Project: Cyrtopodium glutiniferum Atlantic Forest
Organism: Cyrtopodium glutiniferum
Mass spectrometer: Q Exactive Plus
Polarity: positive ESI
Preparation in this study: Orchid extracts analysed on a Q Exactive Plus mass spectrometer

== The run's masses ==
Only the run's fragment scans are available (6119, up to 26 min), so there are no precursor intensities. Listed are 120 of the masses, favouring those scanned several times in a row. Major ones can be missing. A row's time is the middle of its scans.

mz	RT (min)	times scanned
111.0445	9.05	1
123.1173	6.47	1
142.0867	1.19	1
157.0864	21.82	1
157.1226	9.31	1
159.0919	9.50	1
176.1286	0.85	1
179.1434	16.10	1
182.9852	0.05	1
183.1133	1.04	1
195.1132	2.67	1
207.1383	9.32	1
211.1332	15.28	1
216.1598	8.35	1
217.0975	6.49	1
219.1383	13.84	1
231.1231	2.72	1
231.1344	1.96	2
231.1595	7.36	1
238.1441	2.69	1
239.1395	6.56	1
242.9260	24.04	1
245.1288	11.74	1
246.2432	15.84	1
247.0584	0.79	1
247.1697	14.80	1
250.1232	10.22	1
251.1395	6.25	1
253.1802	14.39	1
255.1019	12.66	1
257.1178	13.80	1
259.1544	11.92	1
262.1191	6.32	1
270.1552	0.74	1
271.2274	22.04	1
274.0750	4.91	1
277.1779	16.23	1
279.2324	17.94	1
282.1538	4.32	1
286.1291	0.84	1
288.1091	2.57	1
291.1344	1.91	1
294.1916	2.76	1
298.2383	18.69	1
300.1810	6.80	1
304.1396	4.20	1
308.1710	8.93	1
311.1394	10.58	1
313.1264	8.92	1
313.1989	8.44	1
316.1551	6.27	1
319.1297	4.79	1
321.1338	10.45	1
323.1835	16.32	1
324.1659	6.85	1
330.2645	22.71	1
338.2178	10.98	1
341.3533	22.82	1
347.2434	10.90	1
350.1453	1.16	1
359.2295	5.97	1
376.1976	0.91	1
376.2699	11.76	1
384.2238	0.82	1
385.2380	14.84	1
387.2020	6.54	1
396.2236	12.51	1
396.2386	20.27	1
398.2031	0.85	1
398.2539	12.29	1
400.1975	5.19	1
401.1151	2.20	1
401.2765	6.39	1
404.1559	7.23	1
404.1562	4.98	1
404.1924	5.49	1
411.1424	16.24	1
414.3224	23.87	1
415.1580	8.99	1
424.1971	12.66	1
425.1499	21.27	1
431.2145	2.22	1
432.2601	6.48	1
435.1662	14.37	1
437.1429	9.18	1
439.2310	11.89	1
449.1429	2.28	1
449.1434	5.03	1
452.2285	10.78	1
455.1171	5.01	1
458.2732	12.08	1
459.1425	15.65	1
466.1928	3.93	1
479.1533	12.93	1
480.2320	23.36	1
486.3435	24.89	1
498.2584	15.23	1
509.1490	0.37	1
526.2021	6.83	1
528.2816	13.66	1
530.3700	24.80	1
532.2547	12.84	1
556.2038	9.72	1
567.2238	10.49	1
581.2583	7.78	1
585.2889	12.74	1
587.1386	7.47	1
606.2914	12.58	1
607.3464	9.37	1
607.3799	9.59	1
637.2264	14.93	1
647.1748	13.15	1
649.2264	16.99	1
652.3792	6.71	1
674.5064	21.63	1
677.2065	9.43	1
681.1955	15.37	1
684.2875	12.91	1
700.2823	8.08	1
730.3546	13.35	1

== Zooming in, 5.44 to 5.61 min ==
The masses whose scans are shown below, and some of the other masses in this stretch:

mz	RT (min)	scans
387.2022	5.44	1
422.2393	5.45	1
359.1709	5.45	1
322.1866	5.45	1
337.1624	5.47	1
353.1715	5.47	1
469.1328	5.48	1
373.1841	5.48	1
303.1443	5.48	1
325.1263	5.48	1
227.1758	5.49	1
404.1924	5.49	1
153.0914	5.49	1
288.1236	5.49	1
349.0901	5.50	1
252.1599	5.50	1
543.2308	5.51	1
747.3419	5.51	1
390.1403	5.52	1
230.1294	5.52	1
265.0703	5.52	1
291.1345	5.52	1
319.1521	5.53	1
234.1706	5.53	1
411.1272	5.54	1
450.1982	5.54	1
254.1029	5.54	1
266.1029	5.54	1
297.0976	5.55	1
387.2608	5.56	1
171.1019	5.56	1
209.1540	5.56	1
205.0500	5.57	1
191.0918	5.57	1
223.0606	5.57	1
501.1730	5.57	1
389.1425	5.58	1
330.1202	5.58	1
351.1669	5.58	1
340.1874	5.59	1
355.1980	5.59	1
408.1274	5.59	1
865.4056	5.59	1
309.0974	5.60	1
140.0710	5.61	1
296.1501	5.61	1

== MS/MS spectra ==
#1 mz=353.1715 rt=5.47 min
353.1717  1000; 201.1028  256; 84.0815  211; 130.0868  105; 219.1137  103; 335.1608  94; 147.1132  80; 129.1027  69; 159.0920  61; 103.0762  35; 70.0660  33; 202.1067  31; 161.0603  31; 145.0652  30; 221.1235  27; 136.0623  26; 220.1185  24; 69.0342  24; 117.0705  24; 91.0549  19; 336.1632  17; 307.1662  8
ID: Level 4: C17H24N2O6 | [M+H]+.
Peaks:
- 353.1717 C17H25N2O6+ precursor
- 219.1137 C12H15N2O2+ (loss of C5H10O4)
- 201.1028 C12H13N2O+ (loss of C5H12O5)
- 161.0603 C10H9O2+ (loss of C7H16N2O4)
- 159.0920 C10H11N2+ (loss of C7H14O6)
- 147.1132 C6H15N2O2+
- 145.0652 C10H9O+
- 130.0868 C6H12NO2+
- 129.1027 C6H13N2O+
- 117.0705 C9H9+
- 103.0762 C5H11O2+
- 91.0549 C7H7+
- 84.0815 C5H10N+
- 70.0660 C4H8N+
- 69.0342 C4H5O+

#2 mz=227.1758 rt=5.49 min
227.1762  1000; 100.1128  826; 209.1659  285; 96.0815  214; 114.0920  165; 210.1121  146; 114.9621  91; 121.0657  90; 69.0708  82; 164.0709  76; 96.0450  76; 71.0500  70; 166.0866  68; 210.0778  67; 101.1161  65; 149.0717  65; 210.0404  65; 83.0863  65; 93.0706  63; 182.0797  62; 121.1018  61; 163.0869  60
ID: The ion is C12H23N2O2+. Confidence 0.97.
Peaks:
- 227.1762 C12H23N2O2+ precursor
- 209.1659 C12H21N2O+ (loss of H2O)
- 121.1018 C9H13+ (loss of C3H10N2O2)
- 121.0657 C8H9O+
- 114.0920 C6H12NO+ (loss of C6H11NO)
- 100.1128 C6H14N+ (loss of C6H9NO2)
- 96.0815 C6H10N+ (loss of C6H13NO2)
- 96.0450 C5H6NO+ (loss of C7H17NO)
- 93.0706 C7H9+ (loss of C5H14N2O2)
- 83.0863 C6H11+ (loss of C6H12N2O2)
- 71.0500 C4H7O+ (loss of C8H16N2O)
- 69.0708 C5H9+ (loss of C7H14N2O2)

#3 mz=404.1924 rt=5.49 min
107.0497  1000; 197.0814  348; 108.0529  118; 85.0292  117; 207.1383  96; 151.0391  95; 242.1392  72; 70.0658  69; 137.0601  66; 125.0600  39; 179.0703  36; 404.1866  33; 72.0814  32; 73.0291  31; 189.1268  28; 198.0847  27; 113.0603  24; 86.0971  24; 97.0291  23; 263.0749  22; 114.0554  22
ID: Ion formula probably C18H30NO9+. Confidence 0.64.
Peaks:
- 242.1392 C12H20NO4+ (loss of C6H10O5)
- 207.1383 C13H19O2+ (loss of C5H11NO7)
- 197.0814 C10H13O4+
- 151.0391 C8H7O3+
- 137.0601 C8H9O2+
- 107.0497 C7H7O+
- 85.0292 C4H5O2+

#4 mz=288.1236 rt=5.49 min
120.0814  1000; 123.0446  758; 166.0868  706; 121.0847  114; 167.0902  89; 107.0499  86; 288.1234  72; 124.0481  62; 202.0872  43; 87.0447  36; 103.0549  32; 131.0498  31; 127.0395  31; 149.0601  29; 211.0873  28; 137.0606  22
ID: Ion C16H18NO4+, likely [M+H]+ of C16H17NO4; structure open. Confidence 0.98. Likely class: Carboxylic acids and derivatives.
Peaks:
- 288.1234 C16H18NO4+ precursor
- 202.0872 C12H12NO2+ (loss of C4H6O2)
- 166.0868 C9H12NO2+ (loss of C7H6O2)
- 123.0446 C7H7O2+ (loss of C9H11NO2)
- 120.0814 C8H10N+ (loss of C8H8O4)
- 107.0499 C7H7O+ (loss of C9H11NO3)

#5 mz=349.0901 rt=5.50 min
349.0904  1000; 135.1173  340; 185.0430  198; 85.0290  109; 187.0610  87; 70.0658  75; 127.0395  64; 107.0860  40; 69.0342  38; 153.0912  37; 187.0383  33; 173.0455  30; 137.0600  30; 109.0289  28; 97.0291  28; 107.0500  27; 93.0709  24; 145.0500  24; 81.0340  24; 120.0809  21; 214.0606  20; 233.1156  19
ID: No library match. No formula scored well. By mass alone: 173.0455 C7H9O5+, 135.1173 C10H15+, 127.0395 C6H7O3+, 109.0289 C6H5O2+, 107.0860 C8H11+, 107.0500 C7H7O+, 97.0291 C5H5O2+, 93.0709 C7H9+, 85.0290 C4H5O2+, 81.0340 C5H5O+, 70.0658 C4H8N+, 69.0342 C4H5O+.

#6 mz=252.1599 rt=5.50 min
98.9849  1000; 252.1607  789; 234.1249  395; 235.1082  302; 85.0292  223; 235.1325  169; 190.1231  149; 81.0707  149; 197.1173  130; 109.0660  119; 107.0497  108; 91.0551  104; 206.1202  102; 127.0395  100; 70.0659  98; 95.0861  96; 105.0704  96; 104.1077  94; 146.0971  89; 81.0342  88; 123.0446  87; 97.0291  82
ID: Ion formula probably C14H22NO3+.

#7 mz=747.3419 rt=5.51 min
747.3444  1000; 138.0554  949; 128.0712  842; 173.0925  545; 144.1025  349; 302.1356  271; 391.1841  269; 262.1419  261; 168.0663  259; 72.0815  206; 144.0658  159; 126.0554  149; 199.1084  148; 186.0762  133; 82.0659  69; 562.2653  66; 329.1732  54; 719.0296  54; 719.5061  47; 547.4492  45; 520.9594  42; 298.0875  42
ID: Ion C31H51N6O15+, likely [M+H]+ of C31H50N6O15; structure open. Confidence 0.74.
Peaks:
- 747.3444 C31H51N6O15+ precursor
- 302.1356 C12H20N3O6+
- 298.0875 C20H12NO2+
- 262.1419 C10H20N3O5+
- 199.1084 C9H15N2O3+
- 186.0762 C8H12NO4+
- 173.0925 C7H13N2O3+
- 168.0663 C8H10NO3+
- 144.1025 C7H14NO2+
- 144.0658 C6H10NO3+
- 138.0554 C7H8NO2+
- 128.0712 C6H10NO2+
- 126.0554 C6H8NO2+
- 82.0659 C5H8N+
- 72.0815 C4H10N+

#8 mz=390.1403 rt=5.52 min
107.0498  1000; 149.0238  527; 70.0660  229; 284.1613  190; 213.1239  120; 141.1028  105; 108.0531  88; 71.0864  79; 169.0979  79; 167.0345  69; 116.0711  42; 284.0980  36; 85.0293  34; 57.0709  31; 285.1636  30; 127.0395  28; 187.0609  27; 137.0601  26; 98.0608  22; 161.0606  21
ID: The ion is C16H24NO10+. Confidence 1.00.
Peaks:
- 167.0345 C8H7O4+
- 149.0238 C8H5O3+
- 107.0498 C7H7O+
- 71.0864 C5H11+

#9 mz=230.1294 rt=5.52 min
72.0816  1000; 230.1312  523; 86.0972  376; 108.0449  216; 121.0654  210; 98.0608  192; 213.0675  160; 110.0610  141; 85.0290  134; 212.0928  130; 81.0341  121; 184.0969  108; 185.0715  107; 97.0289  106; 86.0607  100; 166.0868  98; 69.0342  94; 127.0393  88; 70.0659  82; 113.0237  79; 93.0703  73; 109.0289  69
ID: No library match. Formula candidates: C13H16N3O+, score 0.74. Top candidate: [M+H]+ of C13H15N3O. If C13H16N3O+: assigned ions: 185.0715 C11H9N2O+, 121.0654 C8H9O+, 110.0610 C6H8NO+, 108.0449 C6H6NO+, 98.0608 C5H8NO+, 93.0703 C7H9+, 86.0972 C5H12N+, 86.0607 C4H8NO+, 81.0341 C5H5O+, 72.0816 C4H10N+, 70.0659 C4H8N+, 69.0342 C4H5O+. Mass differences fit C2H7N to 185.0715.

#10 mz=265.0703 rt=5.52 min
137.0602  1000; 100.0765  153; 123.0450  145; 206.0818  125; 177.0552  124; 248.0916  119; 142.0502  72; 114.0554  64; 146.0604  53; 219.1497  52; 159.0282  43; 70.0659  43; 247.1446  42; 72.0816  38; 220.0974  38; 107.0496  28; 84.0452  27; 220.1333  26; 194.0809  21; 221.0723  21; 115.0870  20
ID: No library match. No formula scored well. By mass alone: 146.0604 C9H8NO+, 142.0502 C6H8NO3+, 123.0450 C7H7O2+, 114.0554 C5H8NO2+, 100.0765 C5H10NO+.

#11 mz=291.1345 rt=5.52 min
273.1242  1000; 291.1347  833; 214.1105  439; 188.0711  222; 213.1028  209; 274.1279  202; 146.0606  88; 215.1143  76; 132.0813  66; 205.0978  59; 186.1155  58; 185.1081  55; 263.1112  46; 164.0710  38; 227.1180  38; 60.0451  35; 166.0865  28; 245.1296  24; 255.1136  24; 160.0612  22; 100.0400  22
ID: Tentatively O=C(O)CCCNC(Cc1c[nH]c2ccccc12)C(=O)O or a related isomer (C15H18N2O4, [M+H]+). Confidence 0.64.
Peaks:
- 291.1347 C15H19N2O4+ precursor
- 273.1242 C15H17N2O3+ (loss of H2O)
- 214.1105 C13H14N2O+•
- 213.1028 C13H13N2O+ (loss of C2H6O3)
- 205.0978 C11H13N2O2+ (loss of C4H6O2)
- 188.0711 C11H10NO2+ (loss of C4H9NO2)
- 185.1081 C12H13N2+ (loss of C3H6O4)
- 146.0606 C9H8NO+ (loss of C6H11NO3)
- 132.0813 C9H10N+ (loss of C6H9NO4)

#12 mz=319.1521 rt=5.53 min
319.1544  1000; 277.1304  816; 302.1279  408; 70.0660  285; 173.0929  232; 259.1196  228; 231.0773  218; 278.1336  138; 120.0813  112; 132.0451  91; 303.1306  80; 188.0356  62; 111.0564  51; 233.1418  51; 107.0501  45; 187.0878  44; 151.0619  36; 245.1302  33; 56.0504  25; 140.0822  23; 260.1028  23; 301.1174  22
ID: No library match. No formula scored well. By mass alone: 173.0929 C7H13N2O3+, 120.0813 C8H10N+, 111.0564 C5H7N2O+, 107.0501 C7H7O+, 70.0660 C4H8N+.

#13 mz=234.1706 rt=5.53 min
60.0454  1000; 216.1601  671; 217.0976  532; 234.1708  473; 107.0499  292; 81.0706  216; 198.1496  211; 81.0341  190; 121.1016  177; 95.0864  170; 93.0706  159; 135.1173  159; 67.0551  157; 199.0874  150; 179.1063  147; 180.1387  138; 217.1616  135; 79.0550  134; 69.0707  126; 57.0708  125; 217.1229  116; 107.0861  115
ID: Ion C11H24NO4+, likely [M+H]+ of C11H23NO4; structure open. Confidence 0.83.
Peaks:
- 234.1708 C11H24NO4+ precursor
- 216.1601 C11H22NO3+ (loss of H2O)
- 198.1496 C11H20NO2+ (loss of 2 H2O)
- 180.1387 C11H18NO+ (loss of 3 H2O)
- 135.1173 C10H15+
- 121.1016 C9H13+
- 107.0861 C8H11+
- 107.0499 C7H7O+
- 95.0864 C7H11+
- 93.0706 C7H9+
- 81.0706 C6H9+
- 81.0341 C5H5O+
- 79.0550 C6H7+
- 69.0707 C5H9+ (loss of C6H15NO4)
- 67.0551 C5H7+
- 60.0454 C2H6NO+ (loss of C9H18O3)
- 57.0708 C4H9+ (loss of C7H15NO4)

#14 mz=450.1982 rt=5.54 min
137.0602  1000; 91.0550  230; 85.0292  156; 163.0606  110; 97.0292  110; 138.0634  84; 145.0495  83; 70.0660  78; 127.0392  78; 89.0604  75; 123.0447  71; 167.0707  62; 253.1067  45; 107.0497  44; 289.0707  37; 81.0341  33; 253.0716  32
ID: Tentatively Benzyl gentiobioside, OCC1OC(OCC2OC(OCc3ccccc3)C(O)C(O)C2O)C(O)C(O)C1O or a related isomer (C19H28O11, [M+NH4]+). Confidence 0.58. Likely class: Organooxygen compounds.
Peaks:
- 167.0707 C9H11O3+
- 163.0606 C6H11O5+
- 145.0495 C6H9O4+
- 137.0602 C8H9O2+
- 127.0392 C6H7O3+
- 123.0447 C7H7O2+
- 107.0497 C7H7O+
- 97.0292 C5H5O2+
- 91.0550 C7H7+
- 89.0604 C4H9O2+
- 85.0292 C4H5O2+

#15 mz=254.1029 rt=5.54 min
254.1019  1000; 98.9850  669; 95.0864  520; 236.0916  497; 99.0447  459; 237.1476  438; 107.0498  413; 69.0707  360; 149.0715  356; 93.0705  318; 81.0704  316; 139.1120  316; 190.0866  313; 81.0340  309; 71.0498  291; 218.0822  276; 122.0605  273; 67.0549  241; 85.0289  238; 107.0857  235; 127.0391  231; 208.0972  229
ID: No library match. No formula scored well. Mass differences fit 2 H2O to 218.0822, CH2O2 to 208.0972, CH2O2 + H2O to 190.0866, C5H8O4 to 122.0605. By mass alone: 149.0715 C8H9N2O+, 139.1120 C9H15O+, 122.0605 C7H8NO+, 107.0857 C8H11+, 107.0498 C7H7O+, 99.0447 C5H7O2+, 95.0864 C7H11+, 93.0705 C7H9+, 85.0289 C4H5O2+, 81.0704 C6H9+, 81.0340 C5H5O+, 71.0498 C4H7O+, 69.0707 C5H9+, 67.0549 C5H7+.

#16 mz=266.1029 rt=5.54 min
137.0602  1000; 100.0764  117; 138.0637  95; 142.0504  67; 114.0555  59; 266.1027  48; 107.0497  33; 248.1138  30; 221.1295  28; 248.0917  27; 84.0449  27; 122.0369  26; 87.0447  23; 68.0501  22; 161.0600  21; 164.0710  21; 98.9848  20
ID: Ion C13H16NO5+, likely [M+H]+ of C13H15NO5; structure open. Confidence 0.91.
Peaks:
- 266.1027 C13H16NO5+ precursor
- 142.0504 C6H8NO3+ (loss of C7H8O2)
- 137.0602 C8H9O2+ (loss of C5H7NO3)
- 114.0555 C5H8NO2+ (loss of C8H8O3)
- 100.0764 C5H10NO+ (loss of C8H6O4)

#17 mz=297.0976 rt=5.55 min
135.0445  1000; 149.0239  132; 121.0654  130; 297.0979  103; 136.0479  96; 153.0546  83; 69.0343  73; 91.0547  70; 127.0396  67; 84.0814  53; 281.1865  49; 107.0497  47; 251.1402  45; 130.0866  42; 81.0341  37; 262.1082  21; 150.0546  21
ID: The ion is C14H17O7+. Confidence 0.99.
Peaks:
- 297.0979 C14H17O7+ precursor
- 153.0546 C8H9O3+ (loss of C6H8O4)
- 149.0239 C8H5O3+ (loss of C6H12O4)
- 135.0445 C8H7O2+ (loss of C6H10O5)
- 127.0396 C6H7O3+ (loss of C8H10O4)
- 121.0654 C8H9O+ (loss of C6H8O6)
- 107.0497 C7H7O+ (loss of C7H10O6)
- 91.0547 C7H7+
- 69.0343 C4H5O+

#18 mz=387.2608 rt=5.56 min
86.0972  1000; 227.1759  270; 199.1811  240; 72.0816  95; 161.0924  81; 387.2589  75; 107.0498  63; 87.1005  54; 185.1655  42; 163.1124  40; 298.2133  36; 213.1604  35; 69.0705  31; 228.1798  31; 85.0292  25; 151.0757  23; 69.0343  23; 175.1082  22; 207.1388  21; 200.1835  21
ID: Ion C18H35N4O5+, likely [M+H]+ of C18H34N4O5; structure open. Confidence 0.98. Likely class: Polypeptides.
Peaks:
- 387.2589 C18H35N4O5+ precursor
- 227.1759 C12H23N2O2+ (loss of C6H12N2O3)
- 199.1811 C11H23N2O+ (loss of C7H12N2O4)
- 185.1655 C10H21N2O+
- 161.0924 C6H13N2O3+
- 107.0498 C7H7O+
- 86.0972 C5H12N+
- 72.0816 C4H10N+
Candidates for C18H34N4O5 [M+H]+, with the chance of each:
- CCC(C)C(NC(=O)C(N)CC(C)C)C(=O)NC(C)C(=O)NC(C)C(=O)O (in silico), p=0.04
- CCC(C)C(N)C(=O)NC(CC(C)C)C(=O)NC(C)C(=O)NC(C)C(=O)O (in silico), p=0.04
- CCC(C)C(N)C(=O)NC(C(=O)NC(C)C(=O)NC(C)C(=O)O)C(C)CC (in silico), p=0.04
- none of these, p=0.88

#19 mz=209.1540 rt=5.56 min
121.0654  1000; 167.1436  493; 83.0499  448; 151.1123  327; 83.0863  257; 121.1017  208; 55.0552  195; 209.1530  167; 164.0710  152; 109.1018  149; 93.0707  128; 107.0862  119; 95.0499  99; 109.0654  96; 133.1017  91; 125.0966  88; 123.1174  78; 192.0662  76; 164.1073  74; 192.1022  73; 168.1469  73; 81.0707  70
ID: The ion is C13H21O2+. Confidence 1.00.
Peaks:
- 209.1530 C13H21O2+ precursor
- 167.1436 C11H19O+ (loss of C2H2O)
- 151.1123 C10H15O+ (loss of C3H6O)
- 133.1017 C10H13+ (loss of C3H8O2)
- 125.0966 C8H13O+ (loss of C5H8O)
- 123.1174 C9H15+ (loss of C4H6O2)
- 121.1017 C9H13+ (loss of C4H8O2)
- 121.0654 C8H9O+ (loss of C5H12O)
- 109.1018 C8H13+ (loss of C5H8O2)
- 109.0654 C7H9O+ (loss of C6H12O)
- 107.0862 C8H11+ (loss of C5H10O2)
- 95.0499 C6H7O+ (loss of C7H14O)
- 93.0707 C7H9+ (loss of C6H12O2)
- 83.0863 C6H11+ (loss of C7H10O2)
- 83.0499 C5H7O+ (loss of C8H14O)
- 81.0707 C6H9+ (loss of C7H12O2)
- 55.0552 C4H7+ (loss of C9H14O2)

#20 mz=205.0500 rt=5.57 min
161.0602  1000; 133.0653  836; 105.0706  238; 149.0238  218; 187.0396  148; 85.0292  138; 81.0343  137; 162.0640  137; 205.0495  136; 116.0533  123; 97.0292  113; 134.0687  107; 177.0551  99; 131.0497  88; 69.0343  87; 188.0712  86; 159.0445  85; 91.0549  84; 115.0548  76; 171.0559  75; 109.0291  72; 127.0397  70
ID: The ion is C11H9O4+. Confidence 1.00.
Peaks:
- 205.0495 C11H9O4+ precursor
- 187.0396 C11H7O3+ (loss of H2O)
- 177.0551 C10H9O3+ (loss of CO)
- 161.0602 C10H9O2+ (loss of CO2)
- 159.0445 C10H7O2+ (loss of CH2O2)
- 149.0238 C8H5O3+ (loss of C3H4O)
- 133.0653 C9H9O+ (loss of C2O3)
- 131.0497 C9H7O+ (loss of C2H2O3)
- 115.0548 C9H7+ (loss of C2H2O4)
- 109.0291 C6H5O2+ (loss of C5H4O2)
- 105.0706 C8H9+ (loss of C3O4)
- 97.0292 C5H5O2+ (loss of C6H4O2)
- 91.0549 C7H7+ (loss of C4H2O4)
- 85.0292 C4H5O2+ (loss of C7H4O2)
- 81.0343 C5H5O+ (loss of C6H4O3)
- 69.0343 C4H5O+ (loss of C7H4O3)

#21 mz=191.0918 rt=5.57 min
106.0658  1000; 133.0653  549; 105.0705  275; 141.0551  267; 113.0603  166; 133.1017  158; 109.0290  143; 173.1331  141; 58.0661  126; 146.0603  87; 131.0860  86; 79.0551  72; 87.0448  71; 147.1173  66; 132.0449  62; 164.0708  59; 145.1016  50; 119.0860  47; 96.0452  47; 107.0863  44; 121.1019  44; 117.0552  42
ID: Ion C8H15O5+, likely [M+H]+ of C8H14O5; structure open. Much of the strong signal is not assigned to this ion.

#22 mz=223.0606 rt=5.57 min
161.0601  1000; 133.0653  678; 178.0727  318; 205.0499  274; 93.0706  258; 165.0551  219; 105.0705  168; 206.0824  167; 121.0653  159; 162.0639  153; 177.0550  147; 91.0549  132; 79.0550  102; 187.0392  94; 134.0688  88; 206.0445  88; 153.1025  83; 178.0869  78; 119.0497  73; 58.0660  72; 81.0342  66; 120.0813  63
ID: Ion C11H11O5+, likely [M+H]+ of C11H10O5; structure open. Confidence 0.77.
Peaks:
- 205.0499 C11H9O4+ (loss of H2O)
- 187.0392 C11H7O3+ (loss of 2 H2O)
- 177.0550 C10H9O3+ (loss of CH2O2)
- 165.0551 C9H9O3+ (loss of C2H2O2)
- 161.0601 C10H9O2+ (loss of CH2O3)
- 133.0653 C9H9O+ (loss of C2H2O4)
- 121.0653 C8H9O+ (loss of C3H2O4)
- 119.0497 C8H7O+ (loss of C3H4O4)
- 105.0705 C8H9+ (loss of C3H2O5)
- 93.0706 C7H9+ (loss of C4H2O5)
- 91.0549 C7H7+ (loss of C4H4O5)
- 81.0342 C5H5O+ (loss of C6H6O4)
- 79.0550 C6H7+ (loss of C5H4O5)

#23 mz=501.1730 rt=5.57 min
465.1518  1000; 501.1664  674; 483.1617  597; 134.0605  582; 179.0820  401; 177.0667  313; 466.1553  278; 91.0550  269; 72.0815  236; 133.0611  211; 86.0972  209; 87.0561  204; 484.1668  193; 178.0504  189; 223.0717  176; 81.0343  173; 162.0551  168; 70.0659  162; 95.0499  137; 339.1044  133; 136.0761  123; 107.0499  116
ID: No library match. No formula scored well. Mass differences fit C12H20O10 to 177.0667. By mass alone: 136.0761 C8H10NO+, 107.0499 C7H7O+, 95.0499 C6H7O+, 91.0550 C7H7+, 87.0561 C3H7N2O+, 86.0972 C5H12N+, 81.0343 C5H5O+, 72.0815 C4H10N+, 70.0659 C4H8N+.

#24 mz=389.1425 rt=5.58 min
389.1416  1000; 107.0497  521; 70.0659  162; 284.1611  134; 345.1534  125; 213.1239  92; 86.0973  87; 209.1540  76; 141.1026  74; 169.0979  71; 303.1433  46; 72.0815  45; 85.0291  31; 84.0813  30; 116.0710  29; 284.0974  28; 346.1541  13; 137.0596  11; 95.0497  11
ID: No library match. No formula scored well. Mass differences fit CO2 to 345.1534. By mass alone: 169.0979 C8H13N2O2+, 141.1026 C7H13N2O+, 116.0710 C5H10NO2+, 107.0497 C7H7O+, 86.0973 C5H12N+, 85.0291 C4H5O2+, 84.0813 C5H10N+, 72.0815 C4H10N+, 70.0659 C4H8N+.

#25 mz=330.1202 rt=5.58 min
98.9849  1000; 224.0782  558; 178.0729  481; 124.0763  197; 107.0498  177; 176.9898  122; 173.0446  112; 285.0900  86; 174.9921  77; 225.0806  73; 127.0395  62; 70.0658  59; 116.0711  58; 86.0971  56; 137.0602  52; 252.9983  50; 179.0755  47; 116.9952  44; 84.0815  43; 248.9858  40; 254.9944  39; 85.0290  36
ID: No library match. No formula scored well. By mass alone: 127.0395 C6H7O3+, 124.0763 C7H10NO+, 116.0711 C5H10NO2+, 107.0498 C7H7O+, 86.0971 C5H12N+, 70.0658 C4H8N+.

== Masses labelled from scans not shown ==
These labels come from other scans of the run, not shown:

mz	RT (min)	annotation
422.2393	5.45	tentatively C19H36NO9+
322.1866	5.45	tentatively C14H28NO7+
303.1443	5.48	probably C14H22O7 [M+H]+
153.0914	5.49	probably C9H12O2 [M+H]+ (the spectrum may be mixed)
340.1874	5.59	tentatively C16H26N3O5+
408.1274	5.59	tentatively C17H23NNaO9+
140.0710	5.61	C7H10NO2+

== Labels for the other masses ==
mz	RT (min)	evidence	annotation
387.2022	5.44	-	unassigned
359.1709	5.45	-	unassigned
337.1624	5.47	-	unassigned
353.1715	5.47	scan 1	probably C17H24N2O6 [M+H]+
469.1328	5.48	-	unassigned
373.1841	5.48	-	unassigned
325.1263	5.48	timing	probably [M+Na]+ of the molecule that gives 303.1443 (C14H22O7)
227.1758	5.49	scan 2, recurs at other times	C12H23N2O2+ (perhaps background, or a peak's tail)
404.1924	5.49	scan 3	tentatively C18H30NO9+
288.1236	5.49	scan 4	probably C16H17NO4 [M+H]+
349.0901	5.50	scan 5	unassigned
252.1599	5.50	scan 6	tentatively C14H22NO3+
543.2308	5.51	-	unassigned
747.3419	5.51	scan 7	probably C31H50N6O15 [M+H]+
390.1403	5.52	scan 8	C16H24NO10+
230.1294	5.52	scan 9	unassigned
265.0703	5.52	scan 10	unassigned
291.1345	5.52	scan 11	tentatively O=C(O)CCCNC(Cc1c[nH]c2ccccc12)C(=O)O or an isomer, C15H18N2O4 [M+H]+
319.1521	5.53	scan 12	unassigned
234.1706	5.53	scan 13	probably C11H23NO4 [M+H]+
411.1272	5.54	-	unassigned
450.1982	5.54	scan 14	tentatively Benzyl gentiobioside or an isomer, C19H28O11 [M+NH4]+
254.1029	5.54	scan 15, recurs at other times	unassigned (perhaps background, or a peak's tail)
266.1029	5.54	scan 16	probably C13H15NO5 [M+H]+
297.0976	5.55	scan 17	C14H17O7+
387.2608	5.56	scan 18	probably C18H34N4O5 [M+H]+
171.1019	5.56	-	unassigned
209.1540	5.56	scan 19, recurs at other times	C13H21O2+ (perhaps background, or a peak's tail)
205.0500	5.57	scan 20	C11H9O4+
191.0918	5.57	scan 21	probably C8H14O5 [M+H]+ (the spectrum may be mixed)
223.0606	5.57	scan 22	probably C11H10O5 [M+H]+
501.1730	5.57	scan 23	unassigned
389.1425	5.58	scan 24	unassigned
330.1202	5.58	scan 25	unassigned
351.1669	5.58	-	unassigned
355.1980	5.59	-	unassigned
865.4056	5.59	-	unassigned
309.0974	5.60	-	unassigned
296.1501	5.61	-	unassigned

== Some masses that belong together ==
- At 5.48 min, 2 masses probably come from one molecule, C14H22O7: 303.1443 [M+H]+ and 325.1263 [M+Na]+.